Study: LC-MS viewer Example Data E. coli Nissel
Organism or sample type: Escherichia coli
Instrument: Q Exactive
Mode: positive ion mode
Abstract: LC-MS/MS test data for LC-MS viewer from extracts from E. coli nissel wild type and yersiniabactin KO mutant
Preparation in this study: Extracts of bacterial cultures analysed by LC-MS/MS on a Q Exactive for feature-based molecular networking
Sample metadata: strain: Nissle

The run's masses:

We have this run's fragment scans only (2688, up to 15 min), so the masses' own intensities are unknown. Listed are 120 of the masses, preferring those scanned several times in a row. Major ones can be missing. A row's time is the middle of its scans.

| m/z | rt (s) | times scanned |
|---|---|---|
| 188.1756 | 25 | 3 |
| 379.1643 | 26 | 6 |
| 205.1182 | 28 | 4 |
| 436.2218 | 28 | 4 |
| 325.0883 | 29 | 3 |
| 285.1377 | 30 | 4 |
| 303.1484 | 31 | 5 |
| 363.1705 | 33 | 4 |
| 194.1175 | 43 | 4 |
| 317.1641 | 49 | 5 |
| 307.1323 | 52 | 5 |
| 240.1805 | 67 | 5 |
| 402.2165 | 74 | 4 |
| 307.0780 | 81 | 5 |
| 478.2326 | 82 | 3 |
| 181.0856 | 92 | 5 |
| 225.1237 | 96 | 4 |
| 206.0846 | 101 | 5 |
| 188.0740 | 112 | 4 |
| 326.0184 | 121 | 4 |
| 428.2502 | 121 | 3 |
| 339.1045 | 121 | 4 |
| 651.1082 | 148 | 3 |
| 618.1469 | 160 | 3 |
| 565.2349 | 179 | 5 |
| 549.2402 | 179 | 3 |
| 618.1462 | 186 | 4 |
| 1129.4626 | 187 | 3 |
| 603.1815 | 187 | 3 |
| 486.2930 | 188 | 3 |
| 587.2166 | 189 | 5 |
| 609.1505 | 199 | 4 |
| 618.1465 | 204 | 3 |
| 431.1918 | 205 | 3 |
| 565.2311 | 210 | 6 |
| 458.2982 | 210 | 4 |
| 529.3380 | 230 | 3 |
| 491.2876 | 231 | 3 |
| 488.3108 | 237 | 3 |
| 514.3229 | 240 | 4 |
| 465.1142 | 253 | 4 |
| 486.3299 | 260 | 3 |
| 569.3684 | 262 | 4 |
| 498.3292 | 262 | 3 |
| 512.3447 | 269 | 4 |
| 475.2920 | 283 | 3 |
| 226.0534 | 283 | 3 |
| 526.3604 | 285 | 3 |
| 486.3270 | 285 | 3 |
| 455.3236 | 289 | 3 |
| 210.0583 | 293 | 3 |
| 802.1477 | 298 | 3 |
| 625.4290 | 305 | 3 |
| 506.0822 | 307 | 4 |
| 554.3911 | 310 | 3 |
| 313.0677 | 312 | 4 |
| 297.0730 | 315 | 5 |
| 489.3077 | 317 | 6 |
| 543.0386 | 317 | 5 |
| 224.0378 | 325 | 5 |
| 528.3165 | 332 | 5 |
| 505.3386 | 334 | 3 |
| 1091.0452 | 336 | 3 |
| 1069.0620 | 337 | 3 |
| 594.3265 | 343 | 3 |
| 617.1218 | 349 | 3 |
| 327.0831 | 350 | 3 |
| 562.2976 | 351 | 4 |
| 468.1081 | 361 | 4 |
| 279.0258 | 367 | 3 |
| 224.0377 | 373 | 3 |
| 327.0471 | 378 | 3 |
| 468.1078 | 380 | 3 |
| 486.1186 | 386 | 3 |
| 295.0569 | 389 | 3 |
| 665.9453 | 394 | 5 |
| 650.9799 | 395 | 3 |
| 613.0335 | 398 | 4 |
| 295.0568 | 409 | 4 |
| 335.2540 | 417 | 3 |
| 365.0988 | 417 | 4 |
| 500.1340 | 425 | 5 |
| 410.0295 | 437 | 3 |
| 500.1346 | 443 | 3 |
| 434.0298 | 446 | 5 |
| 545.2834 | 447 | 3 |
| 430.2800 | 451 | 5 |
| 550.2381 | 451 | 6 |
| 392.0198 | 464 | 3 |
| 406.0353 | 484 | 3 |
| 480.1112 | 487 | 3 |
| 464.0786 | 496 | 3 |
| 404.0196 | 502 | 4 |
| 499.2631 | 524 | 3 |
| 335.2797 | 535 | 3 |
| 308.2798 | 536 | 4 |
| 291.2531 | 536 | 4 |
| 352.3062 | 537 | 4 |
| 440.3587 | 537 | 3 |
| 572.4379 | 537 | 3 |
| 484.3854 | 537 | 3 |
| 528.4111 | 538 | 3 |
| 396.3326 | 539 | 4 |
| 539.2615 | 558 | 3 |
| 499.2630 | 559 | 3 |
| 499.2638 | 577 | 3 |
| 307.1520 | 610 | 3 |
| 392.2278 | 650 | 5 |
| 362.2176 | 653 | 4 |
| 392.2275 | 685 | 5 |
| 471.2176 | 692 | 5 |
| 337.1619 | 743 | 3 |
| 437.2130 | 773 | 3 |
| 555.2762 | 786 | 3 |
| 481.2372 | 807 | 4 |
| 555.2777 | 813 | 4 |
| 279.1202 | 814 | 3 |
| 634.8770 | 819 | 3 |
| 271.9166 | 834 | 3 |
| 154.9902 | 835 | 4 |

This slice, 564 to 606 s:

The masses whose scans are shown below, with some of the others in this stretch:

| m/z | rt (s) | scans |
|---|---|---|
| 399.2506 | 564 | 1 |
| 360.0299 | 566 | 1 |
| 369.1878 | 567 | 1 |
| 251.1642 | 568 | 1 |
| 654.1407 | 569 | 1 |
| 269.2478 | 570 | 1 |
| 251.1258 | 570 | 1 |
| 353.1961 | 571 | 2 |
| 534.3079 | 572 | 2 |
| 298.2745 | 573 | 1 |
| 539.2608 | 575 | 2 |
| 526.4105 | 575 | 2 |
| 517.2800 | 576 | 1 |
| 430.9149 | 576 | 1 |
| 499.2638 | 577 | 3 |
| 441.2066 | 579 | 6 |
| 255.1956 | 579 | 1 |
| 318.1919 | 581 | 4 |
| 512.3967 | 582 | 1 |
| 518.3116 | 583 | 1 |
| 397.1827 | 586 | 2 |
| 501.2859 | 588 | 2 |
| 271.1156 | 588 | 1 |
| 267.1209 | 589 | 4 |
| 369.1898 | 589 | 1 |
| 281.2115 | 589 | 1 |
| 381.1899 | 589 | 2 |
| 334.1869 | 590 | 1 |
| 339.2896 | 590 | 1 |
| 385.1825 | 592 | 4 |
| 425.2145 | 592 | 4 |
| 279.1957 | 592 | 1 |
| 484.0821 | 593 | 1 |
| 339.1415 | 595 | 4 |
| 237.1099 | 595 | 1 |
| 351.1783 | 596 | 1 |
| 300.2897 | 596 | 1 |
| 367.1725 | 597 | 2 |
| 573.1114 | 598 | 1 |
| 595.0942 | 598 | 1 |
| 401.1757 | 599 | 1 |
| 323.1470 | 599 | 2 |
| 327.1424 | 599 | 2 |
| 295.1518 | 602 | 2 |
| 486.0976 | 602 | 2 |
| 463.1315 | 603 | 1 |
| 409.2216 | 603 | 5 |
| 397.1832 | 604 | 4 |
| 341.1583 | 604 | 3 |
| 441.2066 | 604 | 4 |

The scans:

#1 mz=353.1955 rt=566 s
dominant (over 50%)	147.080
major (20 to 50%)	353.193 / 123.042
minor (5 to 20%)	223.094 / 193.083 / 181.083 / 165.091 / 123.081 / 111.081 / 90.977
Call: Low-mass fragments fit 123.081 C8H11O+, 111.081 C7H11O+. No confident formula. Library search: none.

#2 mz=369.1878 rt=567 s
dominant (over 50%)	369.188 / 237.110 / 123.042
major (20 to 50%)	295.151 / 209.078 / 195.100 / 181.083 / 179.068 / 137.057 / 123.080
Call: C17H30NaO7+; most likely C17H30O7 as [M+Na]+. No structure assigned. Confidence 0.83.
Peaks: 123.042 C5H8NaO2+; 123.080 C8H11O+; 137.057 C6H10NaO2+; 179.068 C8H12NaO3+; 181.083 C8H14NaO3+; 195.100 C9H16NaO3+; 209.078 C9H14NaO4+; 237.110 C11H18NaO4+; 295.151 C14H24NaO5+ (loss of C3H6O2); 369.188 precursor

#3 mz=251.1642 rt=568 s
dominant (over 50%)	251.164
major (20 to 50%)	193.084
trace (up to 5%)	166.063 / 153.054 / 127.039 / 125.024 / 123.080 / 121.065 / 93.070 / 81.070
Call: C15H23O3+; most likely C15H22O3 as [M+H]+. No structure assigned.

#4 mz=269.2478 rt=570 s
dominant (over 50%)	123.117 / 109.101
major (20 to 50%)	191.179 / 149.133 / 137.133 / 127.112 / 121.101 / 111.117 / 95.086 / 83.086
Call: C17H33O2+; most likely C17H32O2 as [M+H]+. No structure assigned. Confidence 0.78.
Peaks: 83.086 C6H11+; 95.086 C7H11+; 109.101 C8H13+; 111.117 C8H15+; 121.101 C9H13+; 123.117 C9H15+; 127.112 C8H15O+; 137.133 C10H17+; 191.179 C14H23+

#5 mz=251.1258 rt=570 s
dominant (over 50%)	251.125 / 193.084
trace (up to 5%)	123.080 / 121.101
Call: C12H20NaO4+; most likely C12H20O4 as [M+Na]+. No structure assigned. Confidence 0.73.
Peaks: 123.080 C8H11O+; 193.084 C9H14NaO3+ (loss of C3H6O); 251.125 precursor

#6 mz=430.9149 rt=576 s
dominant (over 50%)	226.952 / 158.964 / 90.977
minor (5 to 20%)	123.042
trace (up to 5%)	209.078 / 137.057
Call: Likely salt cluster ion. Confidence 0.84.

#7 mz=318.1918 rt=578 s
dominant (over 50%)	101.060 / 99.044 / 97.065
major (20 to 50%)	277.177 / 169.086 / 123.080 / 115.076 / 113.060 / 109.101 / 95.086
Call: Ion formula C15H28NO6+; adduct and structure open. Confidence 0.97.
Peaks: 95.086 C7H11+; 97.065 C6H9O+; 99.044 C5H7O2+; 101.060 C5H9O2+; 109.101 C8H13+; 113.060 C6H9O2+; 115.076 C6H11O2+; 123.080 C8H11O+; 169.086 C9H13O3+

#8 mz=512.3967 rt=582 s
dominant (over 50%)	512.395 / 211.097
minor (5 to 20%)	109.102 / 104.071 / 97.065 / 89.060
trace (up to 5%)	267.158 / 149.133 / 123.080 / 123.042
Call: Low-mass fragments fit 109.102 C8H13+, 104.071 C4H10NO2+, 97.065 C6H9O+, 89.060 C4H9O2+. Tentative formulas, best first: C29H54NO6+, score 0.42. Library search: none.

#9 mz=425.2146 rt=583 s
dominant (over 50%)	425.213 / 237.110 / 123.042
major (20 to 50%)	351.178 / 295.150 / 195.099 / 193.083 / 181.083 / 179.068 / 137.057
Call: C20H34NaO8+; most likely C20H34O8 as [M+Na]+. No structure assigned. Confidence 0.91.
Peaks: 123.042 C5H8NaO2+; 137.057 C6H10NaO2+; 179.068 C8H12NaO3+; 181.083 C8H14NaO3+; 193.083 C9H14NaO3+; 195.099 C9H16NaO3+; 237.110 C11H18NaO4+; 351.178 C17H28NaO6+ (loss of C3H6O2); 425.213 precursor

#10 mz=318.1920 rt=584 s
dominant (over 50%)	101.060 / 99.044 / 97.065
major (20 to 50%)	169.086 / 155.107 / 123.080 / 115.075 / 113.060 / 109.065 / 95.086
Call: C15H28NO6+; most likely C15H24O6 as [M+NH4]+. No structure assigned. Confidence 0.91.
Peaks: 95.086 C7H11+; 97.065 C6H9O+; 99.044 C5H7O2+; 101.060 C5H9O2+; 109.065 C7H9O+; 113.060 C6H9O2+; 115.075 C6H11O2+; 123.080 C8H11O+; 155.107 C9H15O2+; 169.086 C9H13O3+

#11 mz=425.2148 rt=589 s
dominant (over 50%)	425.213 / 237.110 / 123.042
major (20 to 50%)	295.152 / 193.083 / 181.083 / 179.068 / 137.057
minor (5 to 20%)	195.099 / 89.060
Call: C20H34NaO8+; most likely C20H34O8 as [M+Na]+. No structure assigned. Confidence 0.91.
Peaks: 89.060 C4H9O2+; 123.042 C5H8NaO2+; 137.057 C6H10NaO2+; 179.068 C8H12NaO3+; 181.083 C8H14NaO3+; 193.083 C9H14NaO3+; 195.099 C9H16NaO3+; 237.110 C11H18NaO4+; 295.152 C14H24NaO5+; 425.213 precursor

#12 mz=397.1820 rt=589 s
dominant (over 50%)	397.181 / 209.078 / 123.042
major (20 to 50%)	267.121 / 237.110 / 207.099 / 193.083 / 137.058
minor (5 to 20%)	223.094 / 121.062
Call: C18H30NaO8+; most likely C18H30O8 as [M+Na]+. No structure assigned. Confidence 0.96.
Peaks: 121.062 C6H10NaO+; 123.042 C5H8NaO2+; 137.058 C6H10NaO2+; 193.083 C9H14NaO3+; 207.099 C10H16NaO3+; 209.078 C9H14NaO4+; 223.094 C10H16NaO4+; 237.110 C11H18NaO4+; 267.121 C12H20NaO5+; 397.181 precursor

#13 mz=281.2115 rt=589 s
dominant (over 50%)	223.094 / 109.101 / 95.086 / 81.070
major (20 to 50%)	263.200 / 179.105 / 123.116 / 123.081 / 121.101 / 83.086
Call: Ion formula C17H29O3+; adduct and structure open. Confidence 0.99.
Peaks: 81.070 C6H9+; 83.086 C6H11+; 95.086 C7H11+; 109.101 C8H13+; 121.101 C9H13+; 123.081 C8H11O+; 123.116 C9H15+; 263.200 C17H27O2+ (loss of H2O)

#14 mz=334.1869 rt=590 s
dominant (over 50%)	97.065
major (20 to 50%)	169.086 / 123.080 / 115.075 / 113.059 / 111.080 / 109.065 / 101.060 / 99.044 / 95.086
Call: C15H28NO7+; most likely C15H24O7 as [M+NH4]+. No structure assigned. Confidence 0.86.
Peaks: 95.086 C7H11+; 97.065 C6H9O+; 99.044 C5H7O2+; 101.060 C5H9O2+; 109.065 C7H9O+; 111.080 C7H11O+; 113.059 C6H9O2+; 115.075 C6H11O2+; 123.080 C8H11O+; 169.086 C9H13O3+

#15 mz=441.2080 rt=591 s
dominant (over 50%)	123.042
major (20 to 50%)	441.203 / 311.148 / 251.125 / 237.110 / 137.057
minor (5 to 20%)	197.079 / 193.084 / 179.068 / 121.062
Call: C20H34NaO9+; most likely C20H34O9 as [M+Na]+. No structure assigned. Confidence 0.87.
Peaks: 121.062 C6H10NaO+; 123.042 C5H8NaO2+; 137.057 C6H10NaO2+; 179.068 C8H12NaO3+; 193.084 C9H14NaO3+; 197.079 C8H14NaO4+; 237.110 C11H18NaO4+; 251.125 C12H20NaO4+

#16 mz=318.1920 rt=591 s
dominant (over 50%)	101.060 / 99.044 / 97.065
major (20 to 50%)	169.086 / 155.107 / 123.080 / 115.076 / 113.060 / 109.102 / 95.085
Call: C15H28NO6+; most likely C15H24O6 as [M+NH4]+. No structure assigned. Confidence 0.93.
Peaks: 95.085 C7H11+; 97.065 C6H9O+; 99.044 C5H7O2+; 101.060 C5H9O2+; 109.102 C8H13+; 113.060 C6H9O2+; 115.076 C6H11O2+; 123.080 C8H11O+; 155.107 C9H15O2+; 169.086 C9H13O3+

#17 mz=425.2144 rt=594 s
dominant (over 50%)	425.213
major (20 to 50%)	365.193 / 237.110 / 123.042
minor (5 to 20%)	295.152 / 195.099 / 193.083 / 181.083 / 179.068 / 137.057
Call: C20H34NaO8+; most likely C20H34O8 as [M+Na]+. No structure assigned. Confidence 0.91.
Peaks: 123.042 C5H8NaO2+; 137.057 C6H10NaO2+; 179.068 C8H12NaO3+; 181.083 C8H14NaO3+; 193.083 C9H14NaO3+; 195.099 C9H16NaO3+; 237.110 C11H18NaO4+; 295.152 C14H24NaO5+; 365.193 C18H30NaO6+ (loss of C2H4O2); 425.213 precursor

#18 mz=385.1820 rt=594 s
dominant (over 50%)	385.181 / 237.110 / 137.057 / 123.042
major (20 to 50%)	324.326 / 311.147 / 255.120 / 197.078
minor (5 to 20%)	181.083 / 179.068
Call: Ion formula probably C17H30NaO8+. Confidence 0.62.
Peaks: 123.042 C5H8NaO2+; 137.057 C6H10NaO2+; 179.068 C8H12NaO3+; 181.083 C8H14NaO3+; 197.078 C8H14NaO4+; 237.110 C11H18NaO4+; 255.120 C11H20NaO5+; 311.147 C14H24NaO6+ (loss of C3H6O2); 385.181 precursor

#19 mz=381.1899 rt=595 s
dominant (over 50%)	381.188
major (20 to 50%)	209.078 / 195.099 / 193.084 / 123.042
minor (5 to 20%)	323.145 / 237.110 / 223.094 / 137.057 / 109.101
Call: C18H30NaO7+; most likely C18H30O7 as [M+Na]+. No structure assigned. Confidence 0.95.
Peaks: 109.101 C8H13+; 123.042 C5H8NaO2+; 137.057 C6H10NaO2+; 193.084 C9H14NaO3+; 195.099 C9H16NaO3+; 209.078 C9H14NaO4+; 223.094 C10H16NaO4+; 237.110 C11H18NaO4+; 323.145 C15H24NaO6+ (loss of C3H6O); 381.188 precursor

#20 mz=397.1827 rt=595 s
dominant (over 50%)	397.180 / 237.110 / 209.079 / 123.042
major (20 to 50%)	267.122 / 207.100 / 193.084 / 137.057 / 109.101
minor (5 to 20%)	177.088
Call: Low-mass fragments fit 109.101 C8H13+. Tentative formulas, best first: C18H30NaO8+, score 0.17. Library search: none.

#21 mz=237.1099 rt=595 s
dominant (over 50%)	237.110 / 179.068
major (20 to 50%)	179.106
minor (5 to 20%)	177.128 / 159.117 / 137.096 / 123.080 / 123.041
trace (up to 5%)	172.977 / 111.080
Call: C11H18NaO4+; most likely C11H18O4 as [M+Na]+. No structure assigned. Confidence 0.75.
Peaks: 111.080 C7H11O+; 123.041 C5H8NaO2+; 123.080 C8H11O+; 137.096 C9H13O+; 179.068 C8H12NaO3+ (loss of C3H6O); 179.106 C11H15O2+; 237.110 precursor

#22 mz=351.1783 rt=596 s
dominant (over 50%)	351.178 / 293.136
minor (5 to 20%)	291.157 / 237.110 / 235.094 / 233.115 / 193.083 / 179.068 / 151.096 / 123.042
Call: C17H28NaO6+; most likely C17H28O6 as [M+Na]+. No structure assigned. Confidence 0.86.
Peaks: 123.042 C5H8NaO2+; 151.096 C6H15O4+; 179.068 C8H12NaO3+; 193.083 C9H14NaO3+; 233.115 C12H18NaO3+; 235.094 C11H16NaO4+; 237.110 C11H18NaO4+; 291.157 C15H24NaO4+ (loss of C2H4O2); 293.136 C14H22NaO5+ (loss of C3H6O); 351.178 precursor

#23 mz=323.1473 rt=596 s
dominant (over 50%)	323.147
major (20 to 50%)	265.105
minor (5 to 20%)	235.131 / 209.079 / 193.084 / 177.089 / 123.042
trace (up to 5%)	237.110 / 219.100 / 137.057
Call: C15H24NaO6+; most likely C15H24O6 as [M+Na]+. No structure assigned. Confidence 0.88.
Peaks: 123.042 C5H8NaO2+; 137.057 C6H10NaO2+; 177.089 C9H14NaO2+; 193.084 C9H14NaO3+; 209.079 C9H14NaO4+; 219.100 C11H16NaO3+; 235.131 C12H20NaO3+ (loss of C3H4O3); 237.110 C11H18NaO4+ (loss of C4H6O2); 265.105 C12H18NaO5+ (loss of C3H6O); 323.147 precursor

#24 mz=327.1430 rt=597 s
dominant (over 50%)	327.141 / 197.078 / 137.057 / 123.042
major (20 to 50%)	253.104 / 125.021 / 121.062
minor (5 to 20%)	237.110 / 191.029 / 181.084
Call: C14H24NaO7+; most likely C14H24O7 as [M+Na]+. No structure assigned. Confidence 0.85.
Peaks: 121.062 C6H10NaO+; 123.042 C5H8NaO2+; 125.021 C4H6NaO3+; 137.057 C6H10NaO2+; 181.084 C8H14NaO3+; 197.078 C8H14NaO4+; 237.110 C11H18NaO4+ (loss of C3H6O3); 253.104 C11H18NaO5+ (loss of C3H6O2); 327.141 precursor

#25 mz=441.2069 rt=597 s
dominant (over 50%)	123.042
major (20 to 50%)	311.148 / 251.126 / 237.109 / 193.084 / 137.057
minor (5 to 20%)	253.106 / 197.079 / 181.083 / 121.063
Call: C20H34NaO9+; most likely C20H34O9 as [M+Na]+. No structure assigned. Confidence 0.87.
Peaks: 121.063 C6H10NaO+; 123.042 C5H8NaO2+; 137.057 C6H10NaO2+; 181.083 C8H14NaO3+; 193.084 C9H14NaO3+; 197.079 C8H14NaO4+; 237.109 C11H18NaO4+; 251.126 C12H20NaO4+; 253.106 C13H17O5+

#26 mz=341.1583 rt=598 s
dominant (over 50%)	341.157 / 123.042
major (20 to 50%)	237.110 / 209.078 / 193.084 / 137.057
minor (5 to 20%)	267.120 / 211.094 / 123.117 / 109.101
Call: C15H26NaO7+; most likely C15H26O7 as [M+Na]+. No structure assigned. Confidence 0.73.
Peaks: 109.101 C8H13+; 123.042 C5H8NaO2+; 123.117 C9H15+; 137.057 C6H10NaO2+; 193.084 C9H14NaO3+; 209.078 C9H14NaO4+; 211.094 C9H16NaO4+; 237.110 C11H18NaO4+; 267.120 C12H20NaO5+ (loss of C3H6O2); 341.157 precursor

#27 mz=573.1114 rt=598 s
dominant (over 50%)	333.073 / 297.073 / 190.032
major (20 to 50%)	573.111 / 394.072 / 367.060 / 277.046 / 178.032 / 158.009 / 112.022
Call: Tentative formulas, best first: C33H21N2O6S+, score 0.09. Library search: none.

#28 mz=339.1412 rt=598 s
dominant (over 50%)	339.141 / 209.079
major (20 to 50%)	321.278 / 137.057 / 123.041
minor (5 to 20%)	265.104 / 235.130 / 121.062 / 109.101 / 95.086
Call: C15H24NaO7+; most likely C15H24O7 as [M+Na]+. No structure assigned. Confidence 0.88.
Peaks: 95.086 C7H11+; 109.101 C8H13+; 121.062 C6H10NaO+; 123.041 C5H8NaO2+; 137.057 C6H10NaO2+; 209.079 C9H14NaO4+; 235.130 C12H20NaO3+; 265.104 C12H18NaO5+ (loss of C3H6O2); 339.141 precursor

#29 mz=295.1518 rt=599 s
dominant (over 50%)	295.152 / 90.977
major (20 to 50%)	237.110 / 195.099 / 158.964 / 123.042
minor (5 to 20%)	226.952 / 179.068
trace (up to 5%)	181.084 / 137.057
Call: Ion formula probably C14H24NaO5+.

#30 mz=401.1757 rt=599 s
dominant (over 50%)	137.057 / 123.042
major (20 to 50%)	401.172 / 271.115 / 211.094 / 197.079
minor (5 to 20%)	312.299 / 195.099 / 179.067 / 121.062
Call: C17H30NaO9+; most likely C17H30O9 as [M+Na]+. No structure assigned. Confidence 0.86.
Peaks: 121.062 C6H10NaO+; 123.042 C5H8NaO2+; 137.057 C6H10NaO2+; 179.067 C8H12NaO3+; 195.099 C9H16NaO3+; 197.079 C8H14NaO4+; 211.094 C9H16NaO4+; 271.115 C11H20NaO6+

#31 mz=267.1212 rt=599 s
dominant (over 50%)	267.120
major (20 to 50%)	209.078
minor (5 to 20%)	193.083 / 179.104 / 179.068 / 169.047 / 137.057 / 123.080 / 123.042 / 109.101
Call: C12H20NaO5+; most likely C12H20O5 as [M+Na]+. No structure assigned. Confidence 0.84.
Peaks: 109.101 C8H13+; 123.042 C5H8NaO2+; 123.080 C8H11O+; 137.057 C6H10NaO2+; 169.047 C6H10NaO4+ (loss of C6H10O); 179.068 C8H12NaO3+ (loss of C4H8O2); 179.104 C9H16NaO2+ (loss of C3H4O3); 193.083 C9H14NaO3+ (loss of C3H6O2); 209.078 C9H14NaO4+ (loss of C3H6O); 267.120 precursor

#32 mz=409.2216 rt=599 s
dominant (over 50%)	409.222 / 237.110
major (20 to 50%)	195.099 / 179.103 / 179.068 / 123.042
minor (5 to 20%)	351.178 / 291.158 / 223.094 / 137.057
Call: C20H34NaO7+; most likely C20H34O7 as [M+Na]+. No structure assigned. A better scan would help confirm this. Confidence 0.81.
Peaks: 123.042 C5H8NaO2+; 137.057 C6H10NaO2+; 179.068 C8H12NaO3+; 195.099 C9H16NaO3+; 223.094 C10H16NaO4+; 237.110 C11H18NaO4+; 291.158 C15H24NaO4+; 351.178 C17H28NaO6+ (loss of C3H6O); 409.222 precursor

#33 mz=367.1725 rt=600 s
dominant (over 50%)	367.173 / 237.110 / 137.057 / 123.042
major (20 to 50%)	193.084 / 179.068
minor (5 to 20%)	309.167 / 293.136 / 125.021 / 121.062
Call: C17H28NaO7+; most likely C17H28O7 as [M+Na]+. No structure assigned. Confidence 0.84.
Peaks: 121.062 C6H10NaO+; 123.042 C5H8NaO2+; 125.021 C4H6NaO3+; 137.057 C6H10NaO2+; 179.068 C8H12NaO3+; 193.084 C9H14NaO3+; 237.110 C11H18NaO4+; 293.136 C14H22NaO5+ (loss of C3H6O2); 309.167 C15H26NaO5+ (loss of C2H2O2); 367.173 precursor

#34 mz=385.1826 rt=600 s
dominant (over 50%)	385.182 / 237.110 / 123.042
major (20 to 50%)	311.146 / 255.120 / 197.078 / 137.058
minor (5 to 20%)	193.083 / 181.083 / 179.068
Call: Ion formula probably C17H30NaO8+. Confidence 0.62.
Peaks: 123.042 C5H8NaO2+; 137.058 C6H10NaO2+; 179.068 C8H12NaO3+; 181.083 C8H14NaO3+; 193.083 C9H14NaO3+; 197.078 C8H14NaO4+; 237.110 C11H18NaO4+; 255.120 C11H20NaO5+; 311.146 C14H24NaO6+ (loss of C3H6O2); 385.182 precursor

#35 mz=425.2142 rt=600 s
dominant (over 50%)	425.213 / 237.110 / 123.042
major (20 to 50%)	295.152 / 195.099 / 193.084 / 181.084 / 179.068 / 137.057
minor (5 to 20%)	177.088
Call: C20H34NaO8+; most likely C20H34O8 as [M+Na]+. No structure assigned. Confidence 0.93.
Peaks: 123.042 C5H8NaO2+; 137.057 C6H10NaO2+; 177.088 C9H14NaO2+; 179.068 C8H12NaO3+; 181.084 C8H14NaO3+; 193.084 C9H14NaO3+; 195.099 C9H16NaO3+; 237.110 C11H18NaO4+; 295.152 C14H24NaO5+; 425.213 precursor

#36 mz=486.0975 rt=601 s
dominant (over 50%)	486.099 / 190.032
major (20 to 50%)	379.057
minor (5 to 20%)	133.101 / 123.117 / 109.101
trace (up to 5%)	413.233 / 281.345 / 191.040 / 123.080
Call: Ion formula probably C23H24N3O3S3+. A better scan would help confirm this. Confidence 0.81.
Peaks: 109.101 C8H13+; 123.080 C8H11O+; 123.117 C9H15+; 133.101 C10H13+; 190.032 C10H8NOS+; 379.057 C20H15N2O2S2+; 486.099 precursor

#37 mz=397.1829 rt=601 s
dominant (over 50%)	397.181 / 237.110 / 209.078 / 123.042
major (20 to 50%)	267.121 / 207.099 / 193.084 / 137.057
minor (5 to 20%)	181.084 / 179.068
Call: Tentative formulas, best first: C18H30NaO8+, score 0.18. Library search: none.

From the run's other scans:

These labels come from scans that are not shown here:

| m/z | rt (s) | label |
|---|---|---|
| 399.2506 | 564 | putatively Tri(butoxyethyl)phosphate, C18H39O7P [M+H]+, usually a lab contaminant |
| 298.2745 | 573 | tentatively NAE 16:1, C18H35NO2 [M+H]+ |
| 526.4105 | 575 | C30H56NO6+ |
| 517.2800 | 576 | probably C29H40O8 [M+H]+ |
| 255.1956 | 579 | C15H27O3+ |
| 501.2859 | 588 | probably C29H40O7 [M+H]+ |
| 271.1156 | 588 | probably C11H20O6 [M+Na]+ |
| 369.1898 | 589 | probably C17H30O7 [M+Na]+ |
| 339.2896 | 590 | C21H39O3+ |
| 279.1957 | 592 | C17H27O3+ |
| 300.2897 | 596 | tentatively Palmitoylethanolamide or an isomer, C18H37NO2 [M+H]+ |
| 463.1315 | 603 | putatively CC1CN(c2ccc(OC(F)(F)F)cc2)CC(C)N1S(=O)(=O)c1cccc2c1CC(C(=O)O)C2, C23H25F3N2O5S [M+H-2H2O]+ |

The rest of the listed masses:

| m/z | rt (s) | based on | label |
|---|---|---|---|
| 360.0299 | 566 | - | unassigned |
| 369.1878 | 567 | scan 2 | probably C17H30O7 [M+Na]+ |
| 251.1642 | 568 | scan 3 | probably C15H22O3 [M+H]+ |
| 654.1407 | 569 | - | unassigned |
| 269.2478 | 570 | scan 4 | probably C17H32O2 [M+H]+ |
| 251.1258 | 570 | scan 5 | probably C12H20O4 [M+Na]+ |
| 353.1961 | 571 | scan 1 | unassigned |
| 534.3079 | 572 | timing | probably [M+NH4]+ of the molecule that gives 517.2800 (C29H40O8) |
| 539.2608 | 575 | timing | probably [M+Na]+ of the molecule that gives 517.2800 (C29H40O8) |
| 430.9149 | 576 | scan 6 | probably a salt cluster ion |
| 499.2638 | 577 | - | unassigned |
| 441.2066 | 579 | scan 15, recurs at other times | probably C20H34O9 [M+Na]+ (perhaps background, or a peak's tail) |
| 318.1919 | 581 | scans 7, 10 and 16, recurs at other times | probably C15H24O6 [M+NH4]+ (perhaps background, or a peak's tail) |
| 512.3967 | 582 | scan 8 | unassigned |
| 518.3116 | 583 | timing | probably [M+NH4]+ of the molecule that gives 501.2859 (C29H40O7) |
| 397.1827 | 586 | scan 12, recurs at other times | probably C18H30O8 [M+Na]+ (perhaps background, or a peak's tail) |
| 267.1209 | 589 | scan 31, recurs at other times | probably C12H20O5 [M+Na]+ (perhaps background, or a peak's tail) |
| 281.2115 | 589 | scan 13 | C17H29O3+ |
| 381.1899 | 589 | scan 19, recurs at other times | probably C18H30O7 [M+Na]+ (perhaps background, or a peak's tail) |
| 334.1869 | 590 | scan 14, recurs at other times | probably C15H24O7 [M+NH4]+ (perhaps background, or a peak's tail) |
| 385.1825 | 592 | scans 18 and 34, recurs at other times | tentatively C17H30NaO8+ (perhaps background, or a peak's tail) |
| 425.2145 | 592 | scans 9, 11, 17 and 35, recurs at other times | probably C20H34O8 [M+Na]+ (perhaps background, or a peak's tail) |
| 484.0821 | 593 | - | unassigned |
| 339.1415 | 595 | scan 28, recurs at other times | probably C15H24O7 [M+Na]+ (perhaps background, or a peak's tail) |
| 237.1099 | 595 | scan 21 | probably C11H18O4 [M+Na]+ |
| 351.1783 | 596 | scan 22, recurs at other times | probably C17H28O6 [M+Na]+ (perhaps background, or a peak's tail) |
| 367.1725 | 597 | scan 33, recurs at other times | probably C17H28O7 [M+Na]+ (perhaps background, or a peak's tail) |
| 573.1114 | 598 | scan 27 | unassigned |
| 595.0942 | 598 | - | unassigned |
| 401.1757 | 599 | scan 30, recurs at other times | probably C17H30O9 [M+Na]+ (perhaps background, or a peak's tail) |
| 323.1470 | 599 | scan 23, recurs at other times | probably C15H24O6 [M+Na]+ (perhaps background, or a peak's tail) |
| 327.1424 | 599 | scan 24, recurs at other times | probably C14H24O7 [M+Na]+ (perhaps background, or a peak's tail) |
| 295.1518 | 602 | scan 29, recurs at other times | tentatively C14H24NaO5+ (perhaps background, or a peak's tail) |
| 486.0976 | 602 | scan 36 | tentatively C23H24N3O3S3+ |
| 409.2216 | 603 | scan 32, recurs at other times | probably C20H34O7 [M+Na]+ (perhaps background, or a peak's tail) |
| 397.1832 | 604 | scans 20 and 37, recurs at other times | unassigned (perhaps background, or a peak's tail) |
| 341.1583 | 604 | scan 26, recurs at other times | probably C15H26O7 [M+Na]+ (perhaps background, or a peak's tail) |
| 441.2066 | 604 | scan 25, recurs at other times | probably C20H34O9 [M+Na]+ (perhaps background, or a peak's tail) |

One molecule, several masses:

- At 576 s, 3 masses probably come from one molecule, C29H40O8: 517.2800 [M+H]+, 539.2608 [M+Na]+ and 534.3079 [M+NH4]+.
- At 588 s, 2 masses probably come from one molecule, C29H40O7: 501.2859 [M+H]+ and 518.3116 [M+NH4]+.